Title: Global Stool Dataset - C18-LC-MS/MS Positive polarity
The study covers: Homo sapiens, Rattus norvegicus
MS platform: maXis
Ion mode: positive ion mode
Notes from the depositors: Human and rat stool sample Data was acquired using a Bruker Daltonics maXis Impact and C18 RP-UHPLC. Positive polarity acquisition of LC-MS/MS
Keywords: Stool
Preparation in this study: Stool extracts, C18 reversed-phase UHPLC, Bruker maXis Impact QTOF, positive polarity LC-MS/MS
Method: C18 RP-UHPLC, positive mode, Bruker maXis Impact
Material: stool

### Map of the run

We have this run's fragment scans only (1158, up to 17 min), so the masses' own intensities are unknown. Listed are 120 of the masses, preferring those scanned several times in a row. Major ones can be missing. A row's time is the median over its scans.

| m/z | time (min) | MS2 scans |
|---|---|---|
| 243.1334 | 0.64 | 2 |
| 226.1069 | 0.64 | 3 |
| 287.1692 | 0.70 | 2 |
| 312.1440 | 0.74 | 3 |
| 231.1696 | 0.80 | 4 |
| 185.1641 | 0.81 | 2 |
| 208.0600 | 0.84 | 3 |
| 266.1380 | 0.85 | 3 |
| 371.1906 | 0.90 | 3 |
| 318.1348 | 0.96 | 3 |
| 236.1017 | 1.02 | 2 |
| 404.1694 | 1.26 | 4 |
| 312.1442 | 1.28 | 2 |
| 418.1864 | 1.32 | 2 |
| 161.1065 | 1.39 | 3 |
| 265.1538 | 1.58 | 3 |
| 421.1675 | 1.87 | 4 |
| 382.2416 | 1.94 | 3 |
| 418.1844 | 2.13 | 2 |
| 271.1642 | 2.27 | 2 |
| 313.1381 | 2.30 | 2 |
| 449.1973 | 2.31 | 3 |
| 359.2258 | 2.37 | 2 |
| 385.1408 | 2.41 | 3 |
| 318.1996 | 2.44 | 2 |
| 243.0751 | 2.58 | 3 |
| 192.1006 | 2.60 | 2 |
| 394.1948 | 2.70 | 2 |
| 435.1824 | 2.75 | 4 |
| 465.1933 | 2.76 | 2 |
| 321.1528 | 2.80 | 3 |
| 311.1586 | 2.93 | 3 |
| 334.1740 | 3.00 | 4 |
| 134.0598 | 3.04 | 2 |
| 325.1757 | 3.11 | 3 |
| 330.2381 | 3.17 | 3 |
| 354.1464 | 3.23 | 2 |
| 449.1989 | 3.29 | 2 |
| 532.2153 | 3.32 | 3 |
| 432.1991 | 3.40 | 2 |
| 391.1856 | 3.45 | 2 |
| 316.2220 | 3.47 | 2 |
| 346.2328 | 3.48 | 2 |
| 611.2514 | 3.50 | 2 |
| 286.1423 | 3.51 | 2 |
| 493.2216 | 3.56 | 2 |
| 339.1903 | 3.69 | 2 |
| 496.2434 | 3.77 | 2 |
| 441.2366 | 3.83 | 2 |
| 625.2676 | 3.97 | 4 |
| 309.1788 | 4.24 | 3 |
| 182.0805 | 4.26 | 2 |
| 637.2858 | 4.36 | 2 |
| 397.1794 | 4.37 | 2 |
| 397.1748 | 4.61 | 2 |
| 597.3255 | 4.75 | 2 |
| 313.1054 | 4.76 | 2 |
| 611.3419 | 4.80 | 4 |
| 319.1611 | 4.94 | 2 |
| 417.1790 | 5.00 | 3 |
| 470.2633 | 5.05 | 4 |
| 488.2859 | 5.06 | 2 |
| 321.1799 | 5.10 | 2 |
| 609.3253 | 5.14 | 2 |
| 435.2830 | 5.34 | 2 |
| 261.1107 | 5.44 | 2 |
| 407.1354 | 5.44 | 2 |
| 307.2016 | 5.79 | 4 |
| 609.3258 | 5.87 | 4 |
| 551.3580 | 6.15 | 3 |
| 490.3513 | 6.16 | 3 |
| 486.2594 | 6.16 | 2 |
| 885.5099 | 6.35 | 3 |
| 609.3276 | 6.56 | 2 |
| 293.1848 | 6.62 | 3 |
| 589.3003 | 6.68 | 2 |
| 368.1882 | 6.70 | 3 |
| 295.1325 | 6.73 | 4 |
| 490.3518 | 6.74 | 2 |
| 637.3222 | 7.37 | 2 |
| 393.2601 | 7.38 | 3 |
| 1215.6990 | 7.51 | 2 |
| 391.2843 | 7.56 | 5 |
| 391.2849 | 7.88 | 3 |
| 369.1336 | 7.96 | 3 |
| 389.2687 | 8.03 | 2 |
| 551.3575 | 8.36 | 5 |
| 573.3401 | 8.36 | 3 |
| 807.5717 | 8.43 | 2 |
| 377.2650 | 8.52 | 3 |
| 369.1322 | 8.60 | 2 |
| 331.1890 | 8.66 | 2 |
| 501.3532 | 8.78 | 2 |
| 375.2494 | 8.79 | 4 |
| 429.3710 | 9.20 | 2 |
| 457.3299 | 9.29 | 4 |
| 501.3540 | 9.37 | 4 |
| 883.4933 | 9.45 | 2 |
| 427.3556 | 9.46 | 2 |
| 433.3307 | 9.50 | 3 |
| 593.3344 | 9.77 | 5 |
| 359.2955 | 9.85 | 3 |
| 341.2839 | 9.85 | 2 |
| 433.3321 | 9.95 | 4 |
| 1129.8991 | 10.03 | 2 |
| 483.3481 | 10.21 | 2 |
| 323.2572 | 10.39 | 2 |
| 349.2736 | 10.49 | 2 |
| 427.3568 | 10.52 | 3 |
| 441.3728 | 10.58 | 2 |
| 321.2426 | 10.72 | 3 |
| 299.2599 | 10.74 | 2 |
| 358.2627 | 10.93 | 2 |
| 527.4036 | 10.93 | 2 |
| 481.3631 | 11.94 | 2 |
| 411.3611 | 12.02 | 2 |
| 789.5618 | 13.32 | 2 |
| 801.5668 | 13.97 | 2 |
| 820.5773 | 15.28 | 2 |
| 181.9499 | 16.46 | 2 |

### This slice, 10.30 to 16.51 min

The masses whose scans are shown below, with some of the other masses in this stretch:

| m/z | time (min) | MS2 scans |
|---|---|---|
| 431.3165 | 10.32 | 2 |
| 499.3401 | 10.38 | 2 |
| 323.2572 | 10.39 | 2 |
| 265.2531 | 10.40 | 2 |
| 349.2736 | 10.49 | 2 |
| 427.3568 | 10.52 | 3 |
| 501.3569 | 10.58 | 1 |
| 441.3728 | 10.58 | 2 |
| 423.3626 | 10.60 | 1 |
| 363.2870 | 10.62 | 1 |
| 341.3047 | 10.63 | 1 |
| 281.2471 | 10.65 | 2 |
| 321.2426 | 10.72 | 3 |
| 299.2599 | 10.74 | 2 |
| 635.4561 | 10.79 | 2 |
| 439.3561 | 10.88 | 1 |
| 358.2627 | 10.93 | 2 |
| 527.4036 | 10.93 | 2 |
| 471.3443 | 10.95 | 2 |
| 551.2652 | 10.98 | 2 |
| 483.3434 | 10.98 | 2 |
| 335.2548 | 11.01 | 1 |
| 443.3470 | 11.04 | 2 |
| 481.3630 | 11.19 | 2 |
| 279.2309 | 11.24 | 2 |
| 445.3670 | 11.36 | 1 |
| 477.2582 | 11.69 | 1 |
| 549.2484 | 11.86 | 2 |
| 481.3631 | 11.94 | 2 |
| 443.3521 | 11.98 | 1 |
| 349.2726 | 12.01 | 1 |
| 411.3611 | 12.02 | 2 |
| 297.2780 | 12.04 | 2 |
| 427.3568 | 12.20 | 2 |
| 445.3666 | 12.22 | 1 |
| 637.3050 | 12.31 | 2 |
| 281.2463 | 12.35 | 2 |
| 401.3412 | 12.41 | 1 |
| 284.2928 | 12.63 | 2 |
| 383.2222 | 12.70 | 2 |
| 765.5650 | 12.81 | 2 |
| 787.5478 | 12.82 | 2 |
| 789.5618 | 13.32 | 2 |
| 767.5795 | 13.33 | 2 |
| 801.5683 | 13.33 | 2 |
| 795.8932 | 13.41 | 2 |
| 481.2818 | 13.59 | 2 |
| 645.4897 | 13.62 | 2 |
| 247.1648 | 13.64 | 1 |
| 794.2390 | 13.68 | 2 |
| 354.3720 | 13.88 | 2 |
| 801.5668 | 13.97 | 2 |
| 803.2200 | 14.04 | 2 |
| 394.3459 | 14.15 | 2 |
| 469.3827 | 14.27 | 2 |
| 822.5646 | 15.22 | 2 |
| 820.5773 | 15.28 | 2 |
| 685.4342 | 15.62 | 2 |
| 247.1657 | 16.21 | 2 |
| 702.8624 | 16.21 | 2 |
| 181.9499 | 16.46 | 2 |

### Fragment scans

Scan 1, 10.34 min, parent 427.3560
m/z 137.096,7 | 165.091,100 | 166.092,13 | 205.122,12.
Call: The ion is C29H47O2+. (p = 1.00).
Structure candidates for C29H46O2 [M+H]+, most likely first: CC(C)=CCCC(C)=CCCC(C)CCCC1(C)CCc2c(C)c(O)c(C)c(C)c2O1: 0.46; CC(C)=CCCC(C)=CCCC(C)=CCCC(C)CCc1c(C)c(O)c(C)c(C)c1O: 0.06; none of these: 0.48
Peak formulas, by exact mass: 137.096 C9H13O+; 165.091 C10H13O2+; 205.122 C13H17O2+

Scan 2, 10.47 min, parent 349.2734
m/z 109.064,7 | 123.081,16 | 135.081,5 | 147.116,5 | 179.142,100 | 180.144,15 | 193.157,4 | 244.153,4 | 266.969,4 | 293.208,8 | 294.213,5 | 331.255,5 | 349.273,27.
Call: The ion is C22H37O3+. A better scan would help confirm this. (p = 0.93).
Structure candidates for C22H36O3 [M+H]+, most likely first: CCCC=Cc1oc(CCCCCCCCCCC(=O)O)c(C)c1C: 0.04; 12,15-Epoxy-13,14-dimethyleicosa-10,12,14-trienoic acid, CCCCCc1oc(C=CCCCCCCCCC(=O)O)c(C)c1C: 0.03; none of these: 0.93
Peak formulas, by exact mass: 109.064 C7H9O+; 123.081 C8H11O+; 147.116 C11H15+; 179.142 C12H19O+ loss of C10H18O2; 193.157 C13H21O+ loss of C9H16O2; 293.208 C18H29O3+ loss of C4H8; 349.273 precursor

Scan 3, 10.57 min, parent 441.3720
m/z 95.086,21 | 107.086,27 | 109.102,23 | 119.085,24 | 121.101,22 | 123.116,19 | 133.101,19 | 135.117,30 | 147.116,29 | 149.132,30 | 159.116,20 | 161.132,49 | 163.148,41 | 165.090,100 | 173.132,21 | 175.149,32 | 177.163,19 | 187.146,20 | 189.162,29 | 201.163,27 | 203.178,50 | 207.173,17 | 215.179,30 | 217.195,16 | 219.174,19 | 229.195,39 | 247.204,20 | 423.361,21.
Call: The ion is C30H49O2+. (p = 1.00). Likely class: Prenol lipids.
Peak formulas, by exact mass: 95.086 C7H11+; 109.102 C8H13+; 119.085 C9H11+; 121.101 C9H13+; 123.116 C9H15+; 133.101 C10H13+; 135.117 C10H15+; 147.116 C11H15+; 149.132 C11H17+; 159.116 C12H15+; 161.132 C12H17+; 163.148 C12H19+; 165.090 C10H13O2+; 173.132 C13H17+; 175.149 C13H19+; 177.163 C13H21+; 187.146 C14H19+; 189.162 C14H21+; 201.163 C15H21+; 203.178 C15H23+; 207.173 C14H23O+; 215.179 C16H23+; 217.195 C16H25+; 219.174 C15H23O+; 229.195 C17H25+; 247.204 C17H27O+ loss of C13H22O; 423.361 C30H47O+ loss of H2O

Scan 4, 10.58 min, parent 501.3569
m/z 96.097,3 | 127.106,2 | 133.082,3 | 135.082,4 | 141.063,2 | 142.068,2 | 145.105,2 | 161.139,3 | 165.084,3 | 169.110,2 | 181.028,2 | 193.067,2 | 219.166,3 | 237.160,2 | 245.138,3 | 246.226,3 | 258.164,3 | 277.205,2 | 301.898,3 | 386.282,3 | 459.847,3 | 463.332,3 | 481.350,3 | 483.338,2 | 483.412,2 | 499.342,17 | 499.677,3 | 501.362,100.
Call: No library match. No formula scored well. Neutral losses: HF to 481.350. Low-mass fragments fit 161.139 C6H17N4O+.

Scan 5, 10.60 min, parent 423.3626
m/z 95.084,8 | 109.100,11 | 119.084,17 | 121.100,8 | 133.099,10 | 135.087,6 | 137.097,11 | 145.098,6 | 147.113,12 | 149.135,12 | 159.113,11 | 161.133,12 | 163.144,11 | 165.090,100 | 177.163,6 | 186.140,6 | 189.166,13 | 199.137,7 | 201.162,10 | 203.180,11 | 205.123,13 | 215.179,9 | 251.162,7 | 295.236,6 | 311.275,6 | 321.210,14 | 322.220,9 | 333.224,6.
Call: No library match. No formula scored well. Low-mass fragments fit 161.133 C12H17+.

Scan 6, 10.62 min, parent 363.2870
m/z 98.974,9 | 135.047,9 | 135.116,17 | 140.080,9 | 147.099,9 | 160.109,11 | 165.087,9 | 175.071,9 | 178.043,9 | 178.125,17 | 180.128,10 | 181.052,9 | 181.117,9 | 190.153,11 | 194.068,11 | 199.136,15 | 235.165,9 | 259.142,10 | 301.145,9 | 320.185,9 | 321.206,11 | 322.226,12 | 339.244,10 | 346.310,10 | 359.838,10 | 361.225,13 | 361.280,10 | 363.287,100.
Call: The ion is C21H40NaO3+. This ion alone may not settle the call.

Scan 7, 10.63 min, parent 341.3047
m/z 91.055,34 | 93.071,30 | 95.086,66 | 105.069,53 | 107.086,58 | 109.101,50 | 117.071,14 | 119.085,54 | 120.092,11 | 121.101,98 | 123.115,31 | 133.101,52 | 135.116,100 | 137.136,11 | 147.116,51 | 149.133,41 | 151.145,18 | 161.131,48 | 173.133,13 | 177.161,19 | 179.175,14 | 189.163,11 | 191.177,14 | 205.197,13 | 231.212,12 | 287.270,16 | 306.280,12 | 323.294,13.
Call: The ion is C21H41O3+. (p = 0.99).
Peak formulas, by exact mass: 91.055 C7H7+; 95.086 C7H11+; 105.069 C8H9+; 107.086 C8H11+; 109.101 C8H13+; 119.085 C9H11+; 121.101 C9H13+; 123.115 C9H15+; 133.101 C10H13+; 135.116 C10H15+; 147.116 C11H15+; 161.131 C12H17+; 173.133 C13H17+; 287.270 C21H35+ loss of 3 H2O; 323.294 C21H39O2+ loss of H2O

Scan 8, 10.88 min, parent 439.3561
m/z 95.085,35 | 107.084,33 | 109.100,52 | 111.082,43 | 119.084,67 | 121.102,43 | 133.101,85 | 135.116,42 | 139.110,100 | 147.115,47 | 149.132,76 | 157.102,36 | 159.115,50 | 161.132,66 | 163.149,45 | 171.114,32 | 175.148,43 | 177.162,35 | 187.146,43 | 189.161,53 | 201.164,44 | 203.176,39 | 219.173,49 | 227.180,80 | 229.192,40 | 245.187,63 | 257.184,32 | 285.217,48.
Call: The ion is C30H47O2+. (p = 1.00).
Peak formulas, by exact mass: 95.085 C7H11+; 107.084 C8H11+; 109.100 C8H13+; 119.084 C9H11+; 121.102 C9H13+; 133.101 C10H13+; 135.116 C10H15+; 149.132 C11H17+; 161.132 C12H17+; 163.149 C12H19+; 175.148 C13H19+; 177.162 C13H21+; 201.164 C15H21+; 219.173 C15H23O+; 229.192 C17H25+; 245.187 C17H25O+ loss of C13H22O

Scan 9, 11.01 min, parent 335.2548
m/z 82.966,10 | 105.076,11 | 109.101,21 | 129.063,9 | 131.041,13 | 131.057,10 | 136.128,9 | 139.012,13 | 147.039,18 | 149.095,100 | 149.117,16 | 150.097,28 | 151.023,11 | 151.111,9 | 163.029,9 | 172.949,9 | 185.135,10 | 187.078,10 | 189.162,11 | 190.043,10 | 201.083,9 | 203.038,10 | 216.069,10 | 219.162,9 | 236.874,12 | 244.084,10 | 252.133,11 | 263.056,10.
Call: Ion formula probably C19H36NaO3+. This ion alone may not settle the call. Much of the strong signal is not assigned to this ion.

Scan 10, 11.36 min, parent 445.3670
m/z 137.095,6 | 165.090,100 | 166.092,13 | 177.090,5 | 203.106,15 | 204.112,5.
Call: The ion is C29H49O3+. (p = 0.99).
Structure candidates for C29H48O3 [M+H]+, most likely first: Cc1c(C)c2c(c(C)c1O)CC(=O)C(C)(CCCC(C)CCCC(C)CCCC(C)C)O2: 0.21; Cc1c(C)c2c(c(C)c1O)CCC(C=O)(CCCC(C)CCCC(C)CCCC(C)C)O2 (in silico): 0.03; none of these: 0.76
Peak formulas, by exact mass: 137.095 C9H13O+; 165.090 C10H13O2+; 177.090 C11H13O2+; 203.106 C13H15O2+

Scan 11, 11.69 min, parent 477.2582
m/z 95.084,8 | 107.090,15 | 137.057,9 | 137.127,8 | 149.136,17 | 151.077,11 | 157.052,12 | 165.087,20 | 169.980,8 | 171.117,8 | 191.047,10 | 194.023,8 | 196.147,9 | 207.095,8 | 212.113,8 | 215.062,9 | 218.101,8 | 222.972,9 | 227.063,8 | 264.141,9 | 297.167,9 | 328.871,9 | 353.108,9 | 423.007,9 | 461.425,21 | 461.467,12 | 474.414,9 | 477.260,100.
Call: Ion formula probably C28H38NaO5+. This ion alone may not settle the call.

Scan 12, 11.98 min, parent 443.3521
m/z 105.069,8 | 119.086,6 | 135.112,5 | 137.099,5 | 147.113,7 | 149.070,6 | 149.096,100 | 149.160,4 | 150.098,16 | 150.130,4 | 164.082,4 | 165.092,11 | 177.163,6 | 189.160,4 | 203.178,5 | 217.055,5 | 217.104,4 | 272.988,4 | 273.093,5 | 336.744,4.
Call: The ion is C29H47O3+. (p = 0.93).
Structure candidates for C29H46O3 [M+H]+, most likely first: 7-Oxocholesteryl acetate, CC(=O)OC1CCC2(C)C(=CC(=O)C3C2CCC2(C)C(C(C)CCCC(C)C)CCC32)C1: 0.46; CCCCCCCCC1CCC2C3C(=O)C=C4CC(OC(C)=O)CCC4(C)C3CCC12C: 0.05; none of these: 0.49
Peak formulas, by exact mass: 105.069 C8H9+; 149.096 C10H13O+; 177.163 C13H21+; 203.178 C15H23+

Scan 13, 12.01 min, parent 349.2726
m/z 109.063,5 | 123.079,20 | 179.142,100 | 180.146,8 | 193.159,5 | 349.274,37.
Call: Ion formula probably C22H37O3+. A better scan would help confirm this. (p = 0.85).
Structure candidates for C22H36O3 [M+H]+, most likely first: CCCC=Cc1oc(CCCCCCCCCCC(=O)O)c(C)c1C: 0.18; 12,15-Epoxy-13,14-dimethyleicosa-10,12,14-trienoic acid, CCCCCc1oc(C=CCCCCCCCCC(=O)O)c(C)c1C: 0.05; 13-(5-pentylfuran-2-yl)tridec-8-enoic acid, CCCCCc1ccc(CCCCC=CCCCCCCC(=O)O)o1: 0.04; none of these: 0.73
Peak formulas, by exact mass: 123.079 C8H11O+; 179.142 C12H19O+ loss of C10H18O2; 193.159 C13H21O+ loss of C9H16O2; 349.274 precursor

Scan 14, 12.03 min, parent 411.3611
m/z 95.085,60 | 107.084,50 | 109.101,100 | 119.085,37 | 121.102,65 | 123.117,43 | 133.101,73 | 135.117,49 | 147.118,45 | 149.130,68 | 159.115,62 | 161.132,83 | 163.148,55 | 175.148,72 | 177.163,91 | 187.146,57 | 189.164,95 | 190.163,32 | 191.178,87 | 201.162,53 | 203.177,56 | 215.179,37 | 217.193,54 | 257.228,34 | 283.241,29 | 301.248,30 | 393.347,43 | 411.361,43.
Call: C29H47O+; most likely C29H46O as [M+H]+. No structure assigned. (p = 0.83).
Structure candidates for C29H46O [M+H]+, most likely first: CC1(C)CCC2CCC3(C)C(=CCC4C5(C)CCC(=O)C(C)(C)C5CCC43C)C2C1: 0.29; CC1CCC2(C)CCC3(C)C(=CCC4C5(C)CCC(=O)C(C)C5CCC43C)C2C1C: 0.03; none of these: 0.68
Peak formulas, by exact mass: 95.085 C7H11+; 107.084 C8H11+; 109.101 C8H13+; 119.085 C9H11+; 121.102 C9H13+; 123.117 C9H15+; 133.101 C10H13+; 135.117 C10H15+; 159.115 C12H15+; 161.132 C12H17+; 163.148 C12H19+; 175.148 C13H19+; 177.163 C13H21+; 187.146 C14H19+; 189.164 C14H21+; 191.178 C14H23+; 201.162 C15H21+; 203.177 C15H23+; 215.179 C16H23+ loss of C13H24O; 217.193 C16H25+ loss of C13H22O; 283.241 C21H31+ loss of C8H16O; 393.347 C29H45+ loss of H2O; 411.361 precursor

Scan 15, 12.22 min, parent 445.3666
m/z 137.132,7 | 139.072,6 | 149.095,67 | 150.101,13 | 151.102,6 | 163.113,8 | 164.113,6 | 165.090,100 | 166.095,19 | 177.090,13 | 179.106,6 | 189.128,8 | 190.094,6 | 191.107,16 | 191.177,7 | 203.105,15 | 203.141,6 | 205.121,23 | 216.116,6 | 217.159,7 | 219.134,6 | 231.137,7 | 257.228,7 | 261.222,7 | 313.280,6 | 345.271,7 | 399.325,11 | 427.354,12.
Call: The ion is C29H49O3+. (p = 1.00).
Peak formulas, by exact mass: 137.132 C10H17+; 149.095 C10H13O+; 165.090 C10H13O2+; 177.090 C11H13O2+; 179.106 C11H15O2+; 191.107 C12H15O2+; 203.105 C13H15O2+; 203.141 C14H19O+; 205.121 C13H17O2+; 217.159 C15H21O+; 231.137 C15H19O2+; 261.222 C18H29O+ loss of C11H20O2; 399.325 C27H43O2+ loss of C2H6O; 427.354 C29H47O2+ loss of H2O

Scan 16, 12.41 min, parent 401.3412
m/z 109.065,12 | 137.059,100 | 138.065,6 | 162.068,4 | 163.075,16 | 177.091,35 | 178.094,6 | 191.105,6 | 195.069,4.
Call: The ion is C27H45O2+. (p = 0.99).
Peak formulas, by exact mass: 109.065 C7H9O+; 137.059 C8H9O2+; 163.075 C10H11O2+; 177.091 C11H13O2+; 191.105 C12H15O2+

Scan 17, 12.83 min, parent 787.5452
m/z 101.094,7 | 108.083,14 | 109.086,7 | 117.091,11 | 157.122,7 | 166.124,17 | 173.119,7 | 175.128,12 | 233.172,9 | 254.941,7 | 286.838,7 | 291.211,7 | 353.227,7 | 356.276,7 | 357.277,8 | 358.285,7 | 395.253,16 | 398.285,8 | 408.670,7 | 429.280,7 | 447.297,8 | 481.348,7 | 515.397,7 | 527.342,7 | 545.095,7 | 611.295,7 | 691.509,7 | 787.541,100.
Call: Ion formula probably C48H76NaO7+. This ion alone may not settle the call.

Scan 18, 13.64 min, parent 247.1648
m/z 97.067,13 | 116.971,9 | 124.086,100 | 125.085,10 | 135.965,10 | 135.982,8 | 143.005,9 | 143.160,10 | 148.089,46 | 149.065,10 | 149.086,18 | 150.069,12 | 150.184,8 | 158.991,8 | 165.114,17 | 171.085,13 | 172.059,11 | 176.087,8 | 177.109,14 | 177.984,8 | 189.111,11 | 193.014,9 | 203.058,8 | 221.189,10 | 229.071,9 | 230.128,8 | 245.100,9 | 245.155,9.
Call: Ion formula probably C11H23N2O4+.

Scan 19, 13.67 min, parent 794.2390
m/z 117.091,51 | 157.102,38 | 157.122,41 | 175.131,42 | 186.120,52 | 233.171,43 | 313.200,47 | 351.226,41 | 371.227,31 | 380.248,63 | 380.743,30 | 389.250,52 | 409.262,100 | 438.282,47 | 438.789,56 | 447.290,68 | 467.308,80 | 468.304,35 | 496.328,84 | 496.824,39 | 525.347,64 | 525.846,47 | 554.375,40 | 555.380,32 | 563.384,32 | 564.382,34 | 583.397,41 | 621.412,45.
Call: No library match. No formula scored well. Low-mass fragments fit 157.102 C12H13+, 117.091 C6H13O2+.

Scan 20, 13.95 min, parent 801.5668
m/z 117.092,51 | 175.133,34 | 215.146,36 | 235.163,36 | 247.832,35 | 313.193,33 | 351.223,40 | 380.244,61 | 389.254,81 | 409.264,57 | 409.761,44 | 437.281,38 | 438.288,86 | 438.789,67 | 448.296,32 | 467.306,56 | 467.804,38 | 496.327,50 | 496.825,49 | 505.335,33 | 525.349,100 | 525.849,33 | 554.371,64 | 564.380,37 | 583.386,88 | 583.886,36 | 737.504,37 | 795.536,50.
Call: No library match. No formula scored well. Low-mass fragments fit 117.092 C6H13O2+.

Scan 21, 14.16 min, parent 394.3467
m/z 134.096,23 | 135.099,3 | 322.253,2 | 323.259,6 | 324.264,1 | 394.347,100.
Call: [M+H]+ of C28H43N, probably DODPA, CC(C)(C)CC(C)(C)c1ccc(Nc2ccc(C(C)(C)CC(C)(C)C)cc2)cc1. (p = 0.71). Likely class: Benzene and substituted derivatives.
Structure candidates for C28H43N [M+H]+, most likely first: DODPA, CC(C)(C)CC(C)(C)c1ccc(Nc2ccc(C(C)(C)CC(C)(C)C)cc2)cc1: 0.71; CCCCCC(C)(C)c1ccc(Nc2ccc(C(C)(C)CCCCC)cc2)cc1: 0.12; CCC(C)(C)C(C)(C)c1ccc(Nc2ccc(C(C)(C)C(C)(C)CC)cc2)cc1: 0.04; none of these: 0.13
Peak formulas, by exact mass: 134.096 C9H12N+; 322.253 C23H32N+ loss of C5H12; 394.347 precursor

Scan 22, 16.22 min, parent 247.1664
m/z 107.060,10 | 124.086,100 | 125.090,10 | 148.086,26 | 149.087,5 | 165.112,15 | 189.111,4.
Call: Ion formula probably C12H19N6+. (p = 0.74).
Peak formulas, by exact mass: 107.060 C6H7N2+ loss of C6H12N4; 124.086 C6H10N3+ loss of C6H9N3; 148.086 C8H10N3+ loss of C4H9N3; 165.112 C8H13N4+ loss of C4H6N2

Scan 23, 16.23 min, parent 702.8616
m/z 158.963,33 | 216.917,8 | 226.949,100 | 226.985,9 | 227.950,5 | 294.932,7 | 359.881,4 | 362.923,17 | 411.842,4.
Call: Reads as salt cluster ion. (p = 0.64)

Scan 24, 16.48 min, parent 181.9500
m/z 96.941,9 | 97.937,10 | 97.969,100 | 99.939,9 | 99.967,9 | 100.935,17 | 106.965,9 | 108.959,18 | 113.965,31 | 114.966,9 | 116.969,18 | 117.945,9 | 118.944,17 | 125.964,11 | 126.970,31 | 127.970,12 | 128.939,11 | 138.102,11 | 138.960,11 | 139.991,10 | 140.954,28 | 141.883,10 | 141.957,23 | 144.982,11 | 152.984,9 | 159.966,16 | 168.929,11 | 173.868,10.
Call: Reads as inorganic or metal-containing ion. A better scan would help confirm this. (p = 0.78)

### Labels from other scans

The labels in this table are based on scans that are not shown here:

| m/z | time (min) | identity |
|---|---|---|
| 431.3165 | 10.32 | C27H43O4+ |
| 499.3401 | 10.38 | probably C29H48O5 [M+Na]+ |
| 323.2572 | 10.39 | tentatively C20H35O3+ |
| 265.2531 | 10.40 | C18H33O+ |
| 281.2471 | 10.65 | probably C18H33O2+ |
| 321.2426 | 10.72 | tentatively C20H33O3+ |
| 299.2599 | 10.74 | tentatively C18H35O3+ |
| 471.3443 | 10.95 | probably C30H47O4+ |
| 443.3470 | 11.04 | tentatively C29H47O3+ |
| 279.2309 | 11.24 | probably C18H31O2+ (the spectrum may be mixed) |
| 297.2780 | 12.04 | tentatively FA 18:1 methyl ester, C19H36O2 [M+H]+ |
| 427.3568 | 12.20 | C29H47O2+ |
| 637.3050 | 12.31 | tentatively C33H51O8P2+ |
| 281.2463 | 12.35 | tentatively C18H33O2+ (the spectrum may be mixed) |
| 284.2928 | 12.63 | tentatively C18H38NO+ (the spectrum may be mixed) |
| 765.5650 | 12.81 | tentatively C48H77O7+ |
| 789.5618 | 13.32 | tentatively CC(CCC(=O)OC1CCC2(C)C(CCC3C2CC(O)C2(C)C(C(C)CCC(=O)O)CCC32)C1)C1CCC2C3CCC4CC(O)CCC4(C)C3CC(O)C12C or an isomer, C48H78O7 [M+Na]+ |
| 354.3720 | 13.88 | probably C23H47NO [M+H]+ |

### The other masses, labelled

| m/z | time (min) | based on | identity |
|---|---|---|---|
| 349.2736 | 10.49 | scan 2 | probably C22H37O3+ |
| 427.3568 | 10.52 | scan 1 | C29H47O2+ |
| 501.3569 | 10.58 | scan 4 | no label |
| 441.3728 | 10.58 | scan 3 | C30H49O2+ |
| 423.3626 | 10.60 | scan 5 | no label |
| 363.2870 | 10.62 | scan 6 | probably C21H40NaO3+ |
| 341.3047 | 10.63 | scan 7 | C21H41O3+ |
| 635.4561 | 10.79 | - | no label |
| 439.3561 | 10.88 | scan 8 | C30H47O2+ |
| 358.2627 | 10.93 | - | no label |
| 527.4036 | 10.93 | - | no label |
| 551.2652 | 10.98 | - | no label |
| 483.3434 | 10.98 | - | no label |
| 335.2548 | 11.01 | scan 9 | tentatively C19H36NaO3+ (the spectrum may be mixed) |
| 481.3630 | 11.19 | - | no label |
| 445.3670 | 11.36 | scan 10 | C29H49O3+ |
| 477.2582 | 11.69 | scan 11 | tentatively C28H38NaO5+ |
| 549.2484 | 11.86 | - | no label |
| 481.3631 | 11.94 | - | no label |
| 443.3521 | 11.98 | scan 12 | C29H47O3+ |
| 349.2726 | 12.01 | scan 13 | tentatively C22H37O3+ |
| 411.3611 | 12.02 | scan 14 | probably C29H46O [M+H]+ |
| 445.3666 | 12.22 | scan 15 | C29H49O3+ |
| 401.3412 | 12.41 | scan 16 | C27H45O2+ |
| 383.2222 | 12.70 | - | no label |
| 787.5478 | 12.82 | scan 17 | tentatively C48H76NaO7+ |
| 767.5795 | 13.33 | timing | probably [M+H]+ of the molecule that gives 789.5618 (C48H78O7) |
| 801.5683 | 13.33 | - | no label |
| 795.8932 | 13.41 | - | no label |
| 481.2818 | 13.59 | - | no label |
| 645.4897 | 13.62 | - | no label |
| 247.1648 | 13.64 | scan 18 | tentatively C11H23N2O4+ |
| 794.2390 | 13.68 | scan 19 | no label |
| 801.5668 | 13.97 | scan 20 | no label |
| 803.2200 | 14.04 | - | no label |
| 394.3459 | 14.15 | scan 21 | likely DODPA, C28H43N [M+H]+, usually a lab contaminant |
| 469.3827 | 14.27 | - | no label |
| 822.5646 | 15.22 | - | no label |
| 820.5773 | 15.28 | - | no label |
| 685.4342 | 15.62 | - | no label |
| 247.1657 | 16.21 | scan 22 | tentatively C12H19N6+ |
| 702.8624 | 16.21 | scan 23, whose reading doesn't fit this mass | no label |
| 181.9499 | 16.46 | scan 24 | probably an inorganic or metal-containing ion |

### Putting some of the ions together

- At 13.32 min, 2 masses probably come from one molecule, tentatively CC(CCC(=O)OC1CCC2(C)C(CCC3C2CC(O)C2(C)C(C(C)CCC(=O)O)CCC32)C1)C1CCC2C3CCC4CC(O)CCC4(C)C3CC(O)C12C or an isomer (C48H78O7): 789.5618 [M+Na]+ and 767.5795 [M+H]+.